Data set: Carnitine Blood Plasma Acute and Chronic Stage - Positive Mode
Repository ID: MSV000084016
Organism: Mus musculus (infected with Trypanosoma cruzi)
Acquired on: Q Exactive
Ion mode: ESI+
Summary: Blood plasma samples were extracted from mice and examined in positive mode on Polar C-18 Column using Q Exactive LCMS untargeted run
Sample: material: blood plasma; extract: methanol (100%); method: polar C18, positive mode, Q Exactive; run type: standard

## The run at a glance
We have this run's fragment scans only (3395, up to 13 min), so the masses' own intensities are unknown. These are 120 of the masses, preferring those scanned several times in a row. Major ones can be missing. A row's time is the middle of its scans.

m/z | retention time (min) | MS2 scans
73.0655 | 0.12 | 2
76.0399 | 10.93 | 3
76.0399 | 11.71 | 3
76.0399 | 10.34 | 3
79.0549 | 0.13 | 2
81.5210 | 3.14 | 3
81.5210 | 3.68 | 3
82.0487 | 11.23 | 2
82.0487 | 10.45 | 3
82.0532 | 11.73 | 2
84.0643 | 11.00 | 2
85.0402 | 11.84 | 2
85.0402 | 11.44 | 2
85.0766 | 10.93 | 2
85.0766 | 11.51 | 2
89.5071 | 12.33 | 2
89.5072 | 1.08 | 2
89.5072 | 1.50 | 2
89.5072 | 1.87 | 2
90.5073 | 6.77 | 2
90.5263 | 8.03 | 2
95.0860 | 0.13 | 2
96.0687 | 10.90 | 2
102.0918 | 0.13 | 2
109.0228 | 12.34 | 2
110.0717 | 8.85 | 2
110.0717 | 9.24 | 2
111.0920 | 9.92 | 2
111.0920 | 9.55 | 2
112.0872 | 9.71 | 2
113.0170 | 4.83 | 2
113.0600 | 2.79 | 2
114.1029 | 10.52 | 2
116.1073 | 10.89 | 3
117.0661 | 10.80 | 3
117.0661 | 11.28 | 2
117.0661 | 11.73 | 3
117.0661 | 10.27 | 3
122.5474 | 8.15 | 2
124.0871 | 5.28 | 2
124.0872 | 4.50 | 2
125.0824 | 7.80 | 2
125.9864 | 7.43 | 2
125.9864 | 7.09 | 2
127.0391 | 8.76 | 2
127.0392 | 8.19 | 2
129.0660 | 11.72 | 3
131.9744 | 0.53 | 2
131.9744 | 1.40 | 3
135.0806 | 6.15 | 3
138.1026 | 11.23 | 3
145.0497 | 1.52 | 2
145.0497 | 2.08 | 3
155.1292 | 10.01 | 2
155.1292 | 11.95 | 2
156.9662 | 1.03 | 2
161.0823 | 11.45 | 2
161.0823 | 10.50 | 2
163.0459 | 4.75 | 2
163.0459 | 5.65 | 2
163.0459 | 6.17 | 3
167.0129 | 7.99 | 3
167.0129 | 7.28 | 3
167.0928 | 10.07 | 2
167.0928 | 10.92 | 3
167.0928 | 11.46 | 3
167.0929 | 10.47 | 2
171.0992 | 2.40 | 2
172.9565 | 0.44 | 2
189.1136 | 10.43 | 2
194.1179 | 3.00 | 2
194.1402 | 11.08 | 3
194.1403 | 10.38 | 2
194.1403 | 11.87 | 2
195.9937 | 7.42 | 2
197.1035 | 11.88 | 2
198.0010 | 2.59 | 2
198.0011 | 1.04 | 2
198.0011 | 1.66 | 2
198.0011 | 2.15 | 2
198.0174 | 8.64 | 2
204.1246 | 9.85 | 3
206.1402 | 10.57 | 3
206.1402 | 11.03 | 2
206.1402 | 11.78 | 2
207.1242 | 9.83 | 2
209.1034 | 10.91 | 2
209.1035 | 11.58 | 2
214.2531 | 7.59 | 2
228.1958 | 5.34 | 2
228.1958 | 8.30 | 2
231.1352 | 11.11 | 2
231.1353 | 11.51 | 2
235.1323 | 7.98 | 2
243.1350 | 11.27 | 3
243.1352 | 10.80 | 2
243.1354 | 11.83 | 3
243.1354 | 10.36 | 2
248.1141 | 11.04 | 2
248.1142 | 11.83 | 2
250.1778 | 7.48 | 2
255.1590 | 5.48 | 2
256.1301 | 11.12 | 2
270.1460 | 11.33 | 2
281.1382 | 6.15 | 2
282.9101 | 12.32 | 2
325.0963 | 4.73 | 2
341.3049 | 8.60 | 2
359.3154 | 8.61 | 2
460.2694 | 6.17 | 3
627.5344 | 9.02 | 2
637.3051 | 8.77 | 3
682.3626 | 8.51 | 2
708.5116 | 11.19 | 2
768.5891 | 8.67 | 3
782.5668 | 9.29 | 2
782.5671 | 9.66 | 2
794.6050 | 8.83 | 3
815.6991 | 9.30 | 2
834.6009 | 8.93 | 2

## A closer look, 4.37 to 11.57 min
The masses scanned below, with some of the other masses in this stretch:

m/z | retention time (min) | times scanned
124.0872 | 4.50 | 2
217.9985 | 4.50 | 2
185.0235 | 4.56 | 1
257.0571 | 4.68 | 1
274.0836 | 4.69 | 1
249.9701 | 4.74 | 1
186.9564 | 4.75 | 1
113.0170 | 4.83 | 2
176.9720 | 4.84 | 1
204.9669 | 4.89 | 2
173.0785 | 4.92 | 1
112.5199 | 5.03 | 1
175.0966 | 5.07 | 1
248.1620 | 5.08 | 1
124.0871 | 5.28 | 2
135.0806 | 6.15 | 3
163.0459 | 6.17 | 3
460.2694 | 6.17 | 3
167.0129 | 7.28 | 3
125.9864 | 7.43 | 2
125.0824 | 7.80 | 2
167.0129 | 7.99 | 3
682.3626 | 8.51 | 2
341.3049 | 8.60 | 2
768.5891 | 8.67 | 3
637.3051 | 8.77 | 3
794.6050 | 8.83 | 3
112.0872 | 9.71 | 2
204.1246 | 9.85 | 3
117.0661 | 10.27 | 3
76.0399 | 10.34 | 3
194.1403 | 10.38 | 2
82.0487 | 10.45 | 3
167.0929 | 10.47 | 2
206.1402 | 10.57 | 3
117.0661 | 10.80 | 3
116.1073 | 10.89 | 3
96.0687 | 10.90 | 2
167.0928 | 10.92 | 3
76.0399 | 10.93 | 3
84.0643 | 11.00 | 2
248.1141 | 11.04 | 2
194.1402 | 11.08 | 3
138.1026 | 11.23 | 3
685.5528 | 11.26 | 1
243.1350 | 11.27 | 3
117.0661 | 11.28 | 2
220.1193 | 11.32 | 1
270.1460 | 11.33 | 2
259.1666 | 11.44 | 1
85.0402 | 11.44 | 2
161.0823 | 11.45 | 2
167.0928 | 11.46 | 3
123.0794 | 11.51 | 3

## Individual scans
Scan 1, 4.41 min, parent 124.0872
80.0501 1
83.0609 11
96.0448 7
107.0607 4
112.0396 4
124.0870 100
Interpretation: Ion formula C6H10N3+; adduct and structure open. A better scan would help confirm this.
Fragment ions:
124.0870 = precursor
107.0607 = C6H7N2+
83.0609 = C4H7N2+
80.0501 = C5H6N+

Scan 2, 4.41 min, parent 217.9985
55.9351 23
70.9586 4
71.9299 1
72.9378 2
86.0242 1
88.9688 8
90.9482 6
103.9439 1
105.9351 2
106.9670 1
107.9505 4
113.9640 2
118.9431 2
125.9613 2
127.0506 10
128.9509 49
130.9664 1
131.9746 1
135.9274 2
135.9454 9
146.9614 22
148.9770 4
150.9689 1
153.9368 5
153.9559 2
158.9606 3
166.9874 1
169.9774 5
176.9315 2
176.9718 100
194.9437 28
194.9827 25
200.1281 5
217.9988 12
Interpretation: Reads as inorganic or metal-containing ion.

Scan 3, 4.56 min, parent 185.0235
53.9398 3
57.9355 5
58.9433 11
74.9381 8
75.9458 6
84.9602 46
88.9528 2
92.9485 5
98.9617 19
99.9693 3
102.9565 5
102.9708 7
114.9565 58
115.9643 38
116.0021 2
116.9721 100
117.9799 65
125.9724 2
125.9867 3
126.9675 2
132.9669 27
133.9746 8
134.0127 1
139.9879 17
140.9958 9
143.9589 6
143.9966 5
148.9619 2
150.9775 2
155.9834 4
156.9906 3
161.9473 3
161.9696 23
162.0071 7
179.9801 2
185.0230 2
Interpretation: Reads as inorganic or metal-containing ion.

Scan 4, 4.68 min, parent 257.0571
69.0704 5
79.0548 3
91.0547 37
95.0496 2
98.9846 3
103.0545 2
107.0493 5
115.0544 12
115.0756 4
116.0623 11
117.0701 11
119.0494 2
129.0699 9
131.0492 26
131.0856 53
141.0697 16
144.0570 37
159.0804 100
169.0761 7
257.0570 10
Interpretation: Ion formula probably C11H14O5P+.
Fragment ions:
257.0570 = precursor
159.0804 = C11H11O+
144.0570 = C10H8O+•
141.0697 = C11H9+
131.0856 = C10H11+
131.0492 = C9H7O+
129.0699 = C10H9+
117.0701 = C9H9+
116.0623 = C9H8+•
115.0756 = C6H11O2+
115.0544 = C9H7+
107.0493 = C7H7O+
91.0547 = C7H7+
69.0704 = C5H9+

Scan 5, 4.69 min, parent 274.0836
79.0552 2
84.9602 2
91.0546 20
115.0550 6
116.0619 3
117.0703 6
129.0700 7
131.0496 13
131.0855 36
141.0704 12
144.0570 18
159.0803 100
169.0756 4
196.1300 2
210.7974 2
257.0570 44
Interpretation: Ion formula probably C11H17NO5P+.
Fragment ions:
257.0570 = C11H14O5P+
141.0704 = C11H9+
131.0855 = C10H11+
131.0496 = C9H7O+
129.0700 = C10H9+
117.0703 = C9H9+
115.0550 = C9H7+
91.0546 = C7H7+

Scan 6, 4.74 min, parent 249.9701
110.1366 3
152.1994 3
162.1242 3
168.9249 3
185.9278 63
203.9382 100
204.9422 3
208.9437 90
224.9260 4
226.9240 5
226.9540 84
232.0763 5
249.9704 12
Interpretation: Reads as inorganic or metal-containing ion.

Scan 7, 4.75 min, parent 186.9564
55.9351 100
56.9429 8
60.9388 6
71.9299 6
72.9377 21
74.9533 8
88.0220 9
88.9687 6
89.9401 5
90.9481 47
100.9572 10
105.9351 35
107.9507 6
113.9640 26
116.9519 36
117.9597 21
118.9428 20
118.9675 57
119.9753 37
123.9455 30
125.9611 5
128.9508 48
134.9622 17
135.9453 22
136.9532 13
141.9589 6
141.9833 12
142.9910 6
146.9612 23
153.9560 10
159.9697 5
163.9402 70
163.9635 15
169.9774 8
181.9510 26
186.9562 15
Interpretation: Reads as inorganic or metal-containing ion.

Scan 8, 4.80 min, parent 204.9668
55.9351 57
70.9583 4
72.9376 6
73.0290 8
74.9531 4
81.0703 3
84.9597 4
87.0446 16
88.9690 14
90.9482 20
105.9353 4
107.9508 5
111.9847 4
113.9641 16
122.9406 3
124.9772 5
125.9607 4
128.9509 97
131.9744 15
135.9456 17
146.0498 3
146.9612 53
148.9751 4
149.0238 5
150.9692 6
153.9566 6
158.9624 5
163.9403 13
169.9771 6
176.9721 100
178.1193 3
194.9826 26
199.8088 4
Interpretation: Reads as inorganic or metal-containing ion.

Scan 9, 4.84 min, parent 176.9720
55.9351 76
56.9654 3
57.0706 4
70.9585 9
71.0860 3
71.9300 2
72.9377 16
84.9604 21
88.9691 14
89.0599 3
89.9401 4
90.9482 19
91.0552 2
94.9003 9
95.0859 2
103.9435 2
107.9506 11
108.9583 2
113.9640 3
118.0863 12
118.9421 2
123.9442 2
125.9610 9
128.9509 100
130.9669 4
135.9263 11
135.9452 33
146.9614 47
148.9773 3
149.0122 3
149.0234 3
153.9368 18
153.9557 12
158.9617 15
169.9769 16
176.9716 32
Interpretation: Reads as inorganic or metal-containing ion.

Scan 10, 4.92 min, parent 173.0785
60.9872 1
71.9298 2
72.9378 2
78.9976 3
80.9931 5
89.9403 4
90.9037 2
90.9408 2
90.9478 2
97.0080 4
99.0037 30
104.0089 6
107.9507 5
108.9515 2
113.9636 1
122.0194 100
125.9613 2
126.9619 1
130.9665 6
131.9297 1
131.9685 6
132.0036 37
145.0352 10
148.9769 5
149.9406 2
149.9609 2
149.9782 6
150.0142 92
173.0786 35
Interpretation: Ion formula C6H14NaO4+; adduct and structure open. This ion alone may not settle the call. Much of the strong signal is not assigned to this ion.

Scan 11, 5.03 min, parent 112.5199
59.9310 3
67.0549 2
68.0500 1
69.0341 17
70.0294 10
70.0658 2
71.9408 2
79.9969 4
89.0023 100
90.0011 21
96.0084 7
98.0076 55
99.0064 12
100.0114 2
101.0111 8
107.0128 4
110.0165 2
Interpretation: Unknown.

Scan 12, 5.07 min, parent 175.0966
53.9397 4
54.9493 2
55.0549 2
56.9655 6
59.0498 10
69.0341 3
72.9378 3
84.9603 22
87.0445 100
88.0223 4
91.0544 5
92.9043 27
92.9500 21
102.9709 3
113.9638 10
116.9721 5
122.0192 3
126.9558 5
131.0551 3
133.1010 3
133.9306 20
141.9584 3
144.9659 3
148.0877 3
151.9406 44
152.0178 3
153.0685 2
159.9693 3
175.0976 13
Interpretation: Ion formula probably C8H15O4+. Much of the strong signal is not assigned to this ion.

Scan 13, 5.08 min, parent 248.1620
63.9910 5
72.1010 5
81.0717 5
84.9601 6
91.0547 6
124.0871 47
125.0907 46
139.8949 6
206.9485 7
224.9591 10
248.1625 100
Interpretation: Ion formula probably C13H23NNaO2+. This ion alone may not settle the call.

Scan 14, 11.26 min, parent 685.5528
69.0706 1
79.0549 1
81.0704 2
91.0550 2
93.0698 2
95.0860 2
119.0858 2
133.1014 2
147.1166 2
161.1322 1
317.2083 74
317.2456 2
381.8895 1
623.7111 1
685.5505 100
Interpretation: Formula candidates: C42H73N2O5+ 0.17.

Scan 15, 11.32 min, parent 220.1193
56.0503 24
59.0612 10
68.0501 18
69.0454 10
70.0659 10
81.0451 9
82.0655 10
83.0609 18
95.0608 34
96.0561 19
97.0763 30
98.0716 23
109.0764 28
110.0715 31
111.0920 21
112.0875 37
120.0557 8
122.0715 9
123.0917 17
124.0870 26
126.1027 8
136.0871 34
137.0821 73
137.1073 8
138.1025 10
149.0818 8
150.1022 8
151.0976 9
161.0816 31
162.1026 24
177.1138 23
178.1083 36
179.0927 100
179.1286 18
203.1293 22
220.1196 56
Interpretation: Ion formula probably C10H14N5O+.
Fragment ions:
220.1196 = precursor
179.0927 = C8H11N4O+
178.1083 = C8H12N5+
162.1026 = C9H12N3+
151.0976 = C7H11N4+
150.1022 = C8H12N3+
149.0818 = C7H9N4+
138.1025 = C7H12N3+
137.1073 = C8H13N2+
137.0821 = C6H9N4+
136.0871 = C7H10N3+
126.1027 = C6H12N3+
124.0870 = C6H10N3+
123.0917 = C7H11N2+
122.0715 = C6H8N3+
120.0557 = C6H6N3+
112.0875 = C5H10N3+
111.0920 = C6H11N2+
110.0715 = C5H8N3+
109.0764 = C6H9N2+
98.0716 = C4H8N3+
97.0763 = C5H9N2+
96.0561 = C4H6N3+
95.0608 = C5H7N2+
83.0609 = C4H7N2+
82.0655 = C5H8N+
81.0451 = C4H5N2+
70.0659 = C4H8N+
69.0454 = C3H5N2+
68.0501 = C4H6N+
59.0612 = C2H7N2+
56.0503 = C3H6N+

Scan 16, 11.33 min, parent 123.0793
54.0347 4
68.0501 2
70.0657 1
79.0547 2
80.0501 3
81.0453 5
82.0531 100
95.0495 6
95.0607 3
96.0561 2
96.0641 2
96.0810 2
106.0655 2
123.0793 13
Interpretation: By mass alone: 95.0495 C6H7O+, 81.0453 C4H5N2+.

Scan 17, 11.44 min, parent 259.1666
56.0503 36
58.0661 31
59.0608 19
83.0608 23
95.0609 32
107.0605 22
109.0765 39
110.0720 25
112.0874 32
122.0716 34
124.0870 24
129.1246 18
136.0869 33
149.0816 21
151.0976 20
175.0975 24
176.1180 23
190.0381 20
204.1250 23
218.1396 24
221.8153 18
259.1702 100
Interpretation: Ion formula probably C13H19N6+.
Fragment ions:
259.1702 = precursor
218.1396 = C11H16N5+
204.1250 = C10H14N5+
176.1180 = C10H14N3+
175.0975 = C9H11N4+
151.0976 = C7H11N4+
149.0816 = C7H9N4+
136.0869 = C7H10N3+
124.0870 = C6H10N3+
122.0716 = C6H8N3+
112.0874 = C5H10N3+
110.0720 = C5H8N3+
109.0765 = C6H9N2+
107.0605 = C6H7N2+
95.0609 = C5H7N2+
83.0608 = C4H7N2+
59.0608 = C2H7N2+
58.0661 = C3H8N+
56.0503 = C3H6N+

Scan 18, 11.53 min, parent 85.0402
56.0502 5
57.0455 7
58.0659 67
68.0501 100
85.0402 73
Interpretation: Ion formula probably C3H5N2O+. A better scan would help confirm this.

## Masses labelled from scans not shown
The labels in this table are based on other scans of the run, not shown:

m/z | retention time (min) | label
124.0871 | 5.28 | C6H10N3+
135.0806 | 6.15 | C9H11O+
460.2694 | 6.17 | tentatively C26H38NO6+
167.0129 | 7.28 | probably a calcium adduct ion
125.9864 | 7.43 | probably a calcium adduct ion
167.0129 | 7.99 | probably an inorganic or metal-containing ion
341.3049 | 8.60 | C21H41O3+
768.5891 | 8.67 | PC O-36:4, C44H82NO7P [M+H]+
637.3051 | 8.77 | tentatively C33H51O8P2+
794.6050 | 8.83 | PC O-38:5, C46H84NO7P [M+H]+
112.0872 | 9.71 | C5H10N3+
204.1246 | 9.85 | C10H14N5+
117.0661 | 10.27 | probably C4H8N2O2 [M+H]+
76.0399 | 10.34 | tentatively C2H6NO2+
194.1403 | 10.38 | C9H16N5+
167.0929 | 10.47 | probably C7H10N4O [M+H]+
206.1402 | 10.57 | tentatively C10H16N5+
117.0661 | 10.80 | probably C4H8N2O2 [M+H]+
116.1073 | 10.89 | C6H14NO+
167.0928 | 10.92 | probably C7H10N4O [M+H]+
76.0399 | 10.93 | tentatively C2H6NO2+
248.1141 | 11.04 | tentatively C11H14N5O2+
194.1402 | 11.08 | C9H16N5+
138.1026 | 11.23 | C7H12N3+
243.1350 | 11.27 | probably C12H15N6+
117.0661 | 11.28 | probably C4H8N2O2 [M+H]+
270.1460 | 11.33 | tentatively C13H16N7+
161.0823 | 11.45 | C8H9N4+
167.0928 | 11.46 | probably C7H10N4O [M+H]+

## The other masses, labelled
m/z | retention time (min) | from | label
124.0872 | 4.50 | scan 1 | probably C6H10N3+
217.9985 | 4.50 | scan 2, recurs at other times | probably an inorganic or metal-containing ion (perhaps background, or a peak's tail)
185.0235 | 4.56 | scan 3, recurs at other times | probably an inorganic or metal-containing ion (perhaps background, or a peak's tail)
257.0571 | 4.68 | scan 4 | tentatively C11H14O5P+
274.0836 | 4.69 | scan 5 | tentatively C11H17NO5P+
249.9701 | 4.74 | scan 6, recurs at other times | probably an inorganic or metal-containing ion (perhaps background, or a peak's tail)
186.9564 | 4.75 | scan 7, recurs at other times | probably an inorganic or metal-containing ion (perhaps background, or a peak's tail)
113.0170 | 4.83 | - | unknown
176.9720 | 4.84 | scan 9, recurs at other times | probably an inorganic or metal-containing ion (perhaps background, or a peak's tail)
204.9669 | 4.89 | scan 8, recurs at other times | probably an inorganic or metal-containing ion (perhaps background, or a peak's tail)
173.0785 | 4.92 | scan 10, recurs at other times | probably C6H14NaO4+ (the spectrum may be mixed) (perhaps background, or a peak's tail)
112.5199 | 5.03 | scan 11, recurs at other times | unknown (perhaps background, or a peak's tail)
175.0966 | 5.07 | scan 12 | tentatively C8H15O4+ (the spectrum may be mixed)
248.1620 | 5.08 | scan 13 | tentatively C13H23NNaO2+
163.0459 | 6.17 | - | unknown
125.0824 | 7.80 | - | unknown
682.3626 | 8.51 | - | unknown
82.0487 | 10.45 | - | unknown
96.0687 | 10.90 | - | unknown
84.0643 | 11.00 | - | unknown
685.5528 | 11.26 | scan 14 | unknown
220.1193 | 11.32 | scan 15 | tentatively C10H14N5O+
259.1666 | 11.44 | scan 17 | tentatively C13H19N6+
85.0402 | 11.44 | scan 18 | tentatively C3H5N2O+
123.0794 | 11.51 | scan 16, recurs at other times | unknown (perhaps background, or a peak's tail)